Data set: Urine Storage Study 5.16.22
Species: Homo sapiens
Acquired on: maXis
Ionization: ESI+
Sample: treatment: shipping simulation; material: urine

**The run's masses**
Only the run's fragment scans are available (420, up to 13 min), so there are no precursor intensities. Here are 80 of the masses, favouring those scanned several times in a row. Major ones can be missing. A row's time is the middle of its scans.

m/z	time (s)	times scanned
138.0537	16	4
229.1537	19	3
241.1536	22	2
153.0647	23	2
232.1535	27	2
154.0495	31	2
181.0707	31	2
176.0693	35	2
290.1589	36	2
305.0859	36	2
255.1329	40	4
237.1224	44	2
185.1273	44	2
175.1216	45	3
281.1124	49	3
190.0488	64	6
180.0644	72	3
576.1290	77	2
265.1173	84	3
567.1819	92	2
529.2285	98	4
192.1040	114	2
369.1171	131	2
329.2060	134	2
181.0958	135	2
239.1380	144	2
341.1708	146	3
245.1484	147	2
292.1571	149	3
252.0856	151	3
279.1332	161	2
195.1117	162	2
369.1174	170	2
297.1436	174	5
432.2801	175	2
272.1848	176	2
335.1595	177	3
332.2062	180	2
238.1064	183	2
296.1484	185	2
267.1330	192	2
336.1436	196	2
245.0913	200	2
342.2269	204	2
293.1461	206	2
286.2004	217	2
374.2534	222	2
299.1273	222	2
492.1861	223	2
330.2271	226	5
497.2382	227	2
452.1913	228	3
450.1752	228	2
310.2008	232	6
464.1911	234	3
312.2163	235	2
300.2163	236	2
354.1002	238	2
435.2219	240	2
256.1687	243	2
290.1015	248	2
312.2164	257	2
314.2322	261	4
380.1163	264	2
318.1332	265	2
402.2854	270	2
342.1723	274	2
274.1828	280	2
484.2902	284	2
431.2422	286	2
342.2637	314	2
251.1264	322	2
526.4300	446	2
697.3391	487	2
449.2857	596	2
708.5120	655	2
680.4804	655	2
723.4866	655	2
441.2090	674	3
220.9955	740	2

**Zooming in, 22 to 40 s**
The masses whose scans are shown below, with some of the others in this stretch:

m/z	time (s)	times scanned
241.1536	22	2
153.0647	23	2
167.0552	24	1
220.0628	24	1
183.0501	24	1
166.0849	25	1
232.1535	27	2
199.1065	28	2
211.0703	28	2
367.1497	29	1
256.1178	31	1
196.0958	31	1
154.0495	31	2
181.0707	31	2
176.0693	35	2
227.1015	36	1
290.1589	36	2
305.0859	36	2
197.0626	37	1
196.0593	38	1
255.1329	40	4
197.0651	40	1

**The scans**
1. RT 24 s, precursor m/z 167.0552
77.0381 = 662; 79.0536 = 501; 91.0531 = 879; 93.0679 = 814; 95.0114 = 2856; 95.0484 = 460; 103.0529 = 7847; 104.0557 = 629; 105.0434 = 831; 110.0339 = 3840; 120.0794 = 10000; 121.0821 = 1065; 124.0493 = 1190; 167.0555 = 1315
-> Mass differences fit HNCO to 124.0493. Composition C6H7N4O2+; not identified further. Much of the strong signal is not assigned to this ion.

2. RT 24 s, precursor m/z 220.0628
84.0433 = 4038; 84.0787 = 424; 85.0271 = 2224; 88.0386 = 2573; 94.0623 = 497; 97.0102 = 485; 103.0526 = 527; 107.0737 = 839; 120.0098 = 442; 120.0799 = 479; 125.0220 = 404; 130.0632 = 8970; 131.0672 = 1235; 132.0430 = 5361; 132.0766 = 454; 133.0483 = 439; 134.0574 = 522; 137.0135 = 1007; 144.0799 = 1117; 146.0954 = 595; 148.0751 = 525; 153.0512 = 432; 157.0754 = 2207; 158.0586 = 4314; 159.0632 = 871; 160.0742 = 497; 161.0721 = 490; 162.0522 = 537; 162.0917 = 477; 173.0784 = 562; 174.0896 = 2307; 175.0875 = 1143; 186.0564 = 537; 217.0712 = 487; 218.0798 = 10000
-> Reads as calcium adduct ion (CaC8H12N4O+).

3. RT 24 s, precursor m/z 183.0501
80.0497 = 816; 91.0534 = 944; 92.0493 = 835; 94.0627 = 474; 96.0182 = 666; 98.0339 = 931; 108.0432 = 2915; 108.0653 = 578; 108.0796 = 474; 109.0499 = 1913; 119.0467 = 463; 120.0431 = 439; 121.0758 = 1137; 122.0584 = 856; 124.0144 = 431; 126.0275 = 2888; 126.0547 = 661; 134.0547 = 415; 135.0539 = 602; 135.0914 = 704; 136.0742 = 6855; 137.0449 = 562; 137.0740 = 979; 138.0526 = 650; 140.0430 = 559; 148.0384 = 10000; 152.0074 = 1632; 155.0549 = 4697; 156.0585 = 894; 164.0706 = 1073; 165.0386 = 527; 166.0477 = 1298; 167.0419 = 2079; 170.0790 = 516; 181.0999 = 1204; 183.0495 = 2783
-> Mass differences fit CO to 155.0549, CH5N to 152.0074, C2H2O3 to 109.0499. Composition C6H7N4O3+; not identified further.

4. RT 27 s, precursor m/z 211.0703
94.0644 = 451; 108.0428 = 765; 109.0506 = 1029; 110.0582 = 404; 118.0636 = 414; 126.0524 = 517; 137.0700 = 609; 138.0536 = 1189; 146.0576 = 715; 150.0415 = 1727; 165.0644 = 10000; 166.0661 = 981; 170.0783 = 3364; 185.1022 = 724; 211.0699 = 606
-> Mass differences fit CH2O2 to 165.0644. Assigned product ions: 165.0644 C8H9N2O2+, 138.0536 C7H8NO2+, 137.0700 C7H9N2O+, 108.0428 C6H6NO+. Likely formula C9H10N2O4 ([M+H]+, ion C9H11N2O4+). Likely class: Carboxylic acids and derivatives.
Structure candidates for C9H10N2O4 [M+H]+, most likely first:
2-[(1-methyl-6-oxopyridine-3-carbonyl)amino]acetic acid, Cn1cc(C(=O)NCC(=O)O)ccc1=O (0.24)
other (0.76)

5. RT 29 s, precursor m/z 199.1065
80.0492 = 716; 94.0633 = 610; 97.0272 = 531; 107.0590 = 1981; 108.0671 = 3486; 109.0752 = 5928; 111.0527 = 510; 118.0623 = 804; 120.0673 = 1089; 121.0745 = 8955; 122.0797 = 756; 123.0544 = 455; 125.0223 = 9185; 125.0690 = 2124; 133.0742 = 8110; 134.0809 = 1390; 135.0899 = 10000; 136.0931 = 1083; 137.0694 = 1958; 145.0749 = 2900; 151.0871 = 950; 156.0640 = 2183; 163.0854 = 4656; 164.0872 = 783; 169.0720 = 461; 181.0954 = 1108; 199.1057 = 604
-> Fragment formulas: 135.0899 C8H11N2+, 125.0223 C6H5O3+. Likely formula C9H14N2O3 ([M+H]+, ion C9H15N2O3+). Likely class: Diazines.
Structure candidates for C9H14N2O3 [M+H]+, most likely first:
2-Methyl-3-(2',3',4'-trihydroxybutyl)pyrazine, Cc1nccnc1CC(O)C(O)CO (0.36)
4-(6-methylpyrazin-2-yl)butane-1,2,3-triol, Cc1cncc(CC(O)C(O)CO)n1 (0.17)
other (0.47)

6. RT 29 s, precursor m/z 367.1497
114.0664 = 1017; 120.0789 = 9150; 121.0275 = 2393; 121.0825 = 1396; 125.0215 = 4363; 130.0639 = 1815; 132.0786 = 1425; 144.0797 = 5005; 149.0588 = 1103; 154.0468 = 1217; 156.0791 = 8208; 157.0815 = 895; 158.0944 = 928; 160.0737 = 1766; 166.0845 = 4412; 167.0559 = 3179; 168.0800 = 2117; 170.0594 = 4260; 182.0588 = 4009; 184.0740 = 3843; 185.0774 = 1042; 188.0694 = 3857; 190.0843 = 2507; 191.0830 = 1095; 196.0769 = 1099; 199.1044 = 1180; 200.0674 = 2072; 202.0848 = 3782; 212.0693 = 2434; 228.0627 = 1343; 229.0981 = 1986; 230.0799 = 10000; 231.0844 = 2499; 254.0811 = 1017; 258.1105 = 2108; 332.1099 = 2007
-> Mass differences fit H2O + NH3 to 332.1099. Small ions: 158.0944 C11H12N+, 156.0791 C11H10N+, 144.0797 C10H10N+, 130.0639 C9H8N+, 120.0789 C8H10N+. Formula candidates: C17H23N2O7+ 0.40. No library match.

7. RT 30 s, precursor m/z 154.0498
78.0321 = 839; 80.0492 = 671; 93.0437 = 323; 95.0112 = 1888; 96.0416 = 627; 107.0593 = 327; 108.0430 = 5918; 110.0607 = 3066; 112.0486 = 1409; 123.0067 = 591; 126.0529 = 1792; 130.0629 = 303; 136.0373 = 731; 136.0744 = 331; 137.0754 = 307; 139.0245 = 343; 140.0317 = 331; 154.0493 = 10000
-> Likely formula C7H7NO3 ([M+H]+, ion C7H8NO3+). Likely class: Pyridines and derivatives.
Structure candidates for C7H7NO3 [M+H]+, most likely first:
1-Methyl-6-oxo-1,6-dihydropyridine-3-carboxylic acid, Cn1cc(C(=O)O)ccc1=O (0.18)
other (0.82)

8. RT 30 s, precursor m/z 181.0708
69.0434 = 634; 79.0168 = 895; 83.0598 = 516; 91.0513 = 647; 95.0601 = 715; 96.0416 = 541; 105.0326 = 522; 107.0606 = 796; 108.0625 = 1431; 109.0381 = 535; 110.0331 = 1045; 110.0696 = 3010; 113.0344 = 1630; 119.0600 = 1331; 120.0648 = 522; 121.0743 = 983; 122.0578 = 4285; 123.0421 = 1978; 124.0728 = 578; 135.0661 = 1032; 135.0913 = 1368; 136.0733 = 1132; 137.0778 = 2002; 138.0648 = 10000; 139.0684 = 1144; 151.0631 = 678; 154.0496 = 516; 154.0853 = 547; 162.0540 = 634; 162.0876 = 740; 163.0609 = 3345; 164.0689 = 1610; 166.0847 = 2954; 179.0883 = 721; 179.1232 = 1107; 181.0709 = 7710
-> Likely formula C7H8N4O2 ([M+H]+, ion C7H9N4O2+).
Structure candidates for C7H8N4O2 [M+H]+, most likely first:
Theobromine, Cn1cnc2c1c(=O)[nH]c(=O)n2C (0.44)
1,3-dimethyl-7H-purine-2,8-dione, Cn1cc2[nH]c(=O)nc-2n(C)c1=O (0.04)
3,7-dimethyl-9H-purine-6,8-dione, Cn1cnc(=O)c2c1[nH]c(=O)n2C (0.04)
other (0.48)

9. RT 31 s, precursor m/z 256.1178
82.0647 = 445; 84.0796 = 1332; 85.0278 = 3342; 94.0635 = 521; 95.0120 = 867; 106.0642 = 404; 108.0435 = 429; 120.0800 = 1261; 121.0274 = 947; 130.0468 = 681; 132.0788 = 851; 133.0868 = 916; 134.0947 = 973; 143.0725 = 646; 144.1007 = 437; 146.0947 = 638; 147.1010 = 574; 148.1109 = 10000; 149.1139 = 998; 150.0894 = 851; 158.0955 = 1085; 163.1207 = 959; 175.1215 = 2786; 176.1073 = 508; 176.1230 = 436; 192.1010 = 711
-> Tentatively 2-furoylcarnitine, C[N+](C)(C)CC(CC(=O)[O-])OC(=O)c1ccco1 (C12H17NO5, [M+H]+). A better scan would help confirm this.
Structure candidates for C12H17NO5 [M+H]+, most likely first:
2-furoylcarnitine, C[N+](C)(C)CC(CC(=O)[O-])OC(=O)c1ccco1 (0.58)
other (0.42)

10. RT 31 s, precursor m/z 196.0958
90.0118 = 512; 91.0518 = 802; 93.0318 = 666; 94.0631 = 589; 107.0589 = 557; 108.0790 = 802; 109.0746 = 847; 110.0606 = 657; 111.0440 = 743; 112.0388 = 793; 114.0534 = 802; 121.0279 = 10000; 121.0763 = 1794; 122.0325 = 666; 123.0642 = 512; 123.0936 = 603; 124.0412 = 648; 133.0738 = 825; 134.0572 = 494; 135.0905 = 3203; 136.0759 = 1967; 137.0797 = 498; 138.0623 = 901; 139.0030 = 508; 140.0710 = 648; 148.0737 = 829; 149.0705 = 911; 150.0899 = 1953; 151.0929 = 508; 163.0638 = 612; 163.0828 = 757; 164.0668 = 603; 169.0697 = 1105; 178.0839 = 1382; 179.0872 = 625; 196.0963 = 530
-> Mass differences fit H2O to 178.0839, CH2O2 to 150.0899. Peaks explained: 178.0839 C10H12NO2+, 150.0899 C9H12NO+, 121.0279 C7H5O2+. Likely formula C10H13NO3 ([M+H]+, ion C10H14NO3+).
Structure candidates for C10H13NO3 [M+H]+, most likely first:
4-hydroxy-N-(3-hydroxypropyl)benzamide, O=C(NCCCO)c1ccc(O)cc1 (0.05)
3-hydroxy-N-(3-hydroxypropyl)benzamide, O=C(NCCCO)c1cccc(O)c1 (0.04)
3-hydroxy-N-(2-methoxyethyl)benzamide, COCCNC(=O)c1cccc(O)c1 (0.03)
other (0.88)

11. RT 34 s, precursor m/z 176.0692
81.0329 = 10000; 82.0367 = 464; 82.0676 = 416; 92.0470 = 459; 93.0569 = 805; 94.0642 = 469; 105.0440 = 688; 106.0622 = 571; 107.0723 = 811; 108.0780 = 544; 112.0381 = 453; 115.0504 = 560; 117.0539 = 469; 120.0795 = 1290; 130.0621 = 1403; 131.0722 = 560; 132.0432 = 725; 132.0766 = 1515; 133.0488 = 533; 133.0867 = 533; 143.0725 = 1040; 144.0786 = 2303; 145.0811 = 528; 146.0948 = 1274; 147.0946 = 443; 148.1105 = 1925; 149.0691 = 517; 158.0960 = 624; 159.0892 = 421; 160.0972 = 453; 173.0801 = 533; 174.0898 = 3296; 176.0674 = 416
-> Mass differences fit CH2O2 to 130.0621. Likely formula C10H9NO2 ([M+H]+, ion C10H10NO2+).

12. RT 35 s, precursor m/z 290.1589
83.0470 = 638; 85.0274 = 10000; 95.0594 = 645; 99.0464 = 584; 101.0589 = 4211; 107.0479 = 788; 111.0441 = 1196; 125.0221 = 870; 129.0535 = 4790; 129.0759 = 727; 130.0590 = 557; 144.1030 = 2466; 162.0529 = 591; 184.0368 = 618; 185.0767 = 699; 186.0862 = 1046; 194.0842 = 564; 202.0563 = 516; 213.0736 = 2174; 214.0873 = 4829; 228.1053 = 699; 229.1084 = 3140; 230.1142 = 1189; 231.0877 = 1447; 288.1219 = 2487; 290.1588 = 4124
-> Composition C13H24NO6+; not identified further. Likely class: Fatty Acyls.

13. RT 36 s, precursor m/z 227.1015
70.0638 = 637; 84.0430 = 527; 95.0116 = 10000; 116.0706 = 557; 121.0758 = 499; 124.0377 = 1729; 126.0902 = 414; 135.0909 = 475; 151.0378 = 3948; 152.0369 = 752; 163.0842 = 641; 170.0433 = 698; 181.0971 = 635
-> Likely formula C10H14N2O4 ([M+H]+, ion C10H15N2O4+). Likely class: Carboxylic acids and derivatives.
Structure candidates for C10H14N2O4 [M+H]+, most likely first:
N-[2-(3-hydroxypropylamino)-2-oxoethyl]furan-2-carboxamide, O=C(CNC(=O)c1ccco1)NCCCO (0.17)
other (0.83)

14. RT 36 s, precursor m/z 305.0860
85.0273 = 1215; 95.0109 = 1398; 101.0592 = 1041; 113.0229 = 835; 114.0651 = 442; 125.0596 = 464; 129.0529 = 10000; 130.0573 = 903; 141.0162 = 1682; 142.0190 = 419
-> Likely formula C12H16O9 ([M+H]+, ion C12H17O9+).
Structure candidates for C12H16O9 [M+H]+, most likely first:
CC1=C(OC2OC(C(=O)O)C(O)C(O)C2O)C(=O)C(C)O1 (in silico) (0.16)
other (0.84)

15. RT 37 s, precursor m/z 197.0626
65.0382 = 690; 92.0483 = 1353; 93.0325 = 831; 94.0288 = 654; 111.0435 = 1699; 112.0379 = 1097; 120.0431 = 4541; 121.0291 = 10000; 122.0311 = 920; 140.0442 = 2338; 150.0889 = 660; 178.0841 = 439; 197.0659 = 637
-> Likely formula C9H9NO4 ([M+H]+, ion C9H10NO4+). The selected precursor is its M+1 isotope peak.

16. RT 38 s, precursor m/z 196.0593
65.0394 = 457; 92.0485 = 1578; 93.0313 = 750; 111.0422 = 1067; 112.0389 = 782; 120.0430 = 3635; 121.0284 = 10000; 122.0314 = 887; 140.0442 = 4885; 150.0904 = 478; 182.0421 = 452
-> Assigned ions: 120.0430 C7H6NO+, 112.0389 C5H6NO2+, 111.0422 C6H7O2+, 92.0485 C6H6N+. Likely formula C9H9NO4 ([M+H]+, ion C9H10NO4+).
Structure candidates for C9H9NO4 [M+H]+, most likely first:
Salicyluric acid, O=C(O)CNC(=O)c1ccccc1O (0.07)
4-Hydroxyhippuric acid, O=C(O)CNC(=O)c1ccc(O)cc1 (0.04)
m-Hydroxyhippuric acid, O=C(O)CNC(=O)c1cccc(O)c1 (0.03)
other (0.86)

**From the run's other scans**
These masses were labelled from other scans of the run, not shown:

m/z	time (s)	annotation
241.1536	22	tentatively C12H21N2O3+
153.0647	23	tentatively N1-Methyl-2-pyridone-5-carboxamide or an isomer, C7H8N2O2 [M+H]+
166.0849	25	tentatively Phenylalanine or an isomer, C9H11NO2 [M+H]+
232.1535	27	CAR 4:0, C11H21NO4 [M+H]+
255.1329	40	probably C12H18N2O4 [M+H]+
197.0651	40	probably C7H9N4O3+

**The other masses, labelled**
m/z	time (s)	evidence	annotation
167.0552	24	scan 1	probably C6H7N4O2+ (the spectrum may be mixed)
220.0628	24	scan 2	probably a calcium adduct ion
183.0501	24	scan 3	probably C6H7N4O3+
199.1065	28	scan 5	probably C9H14N2O3 [M+H]+
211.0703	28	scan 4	probably C9H10N2O4 [M+H]+
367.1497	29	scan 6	unknown
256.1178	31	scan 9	tentatively 2-furoylcarnitine, C12H17NO5 [M+H]+
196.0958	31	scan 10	probably C10H13NO3 [M+H]+
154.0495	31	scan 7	probably C7H7NO3 [M+H]+
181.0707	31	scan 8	probably C7H8N4O2 [M+H]+
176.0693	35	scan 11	probably C10H9NO2 [M+H]+
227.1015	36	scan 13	probably C10H14N2O4 [M+H]+
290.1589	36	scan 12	C13H24NO6+
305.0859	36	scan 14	probably C12H16O9 [M+H]+
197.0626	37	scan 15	perhaps an isotope peak of C9H10NO4+
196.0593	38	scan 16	probably C9H9NO4 [M+H]+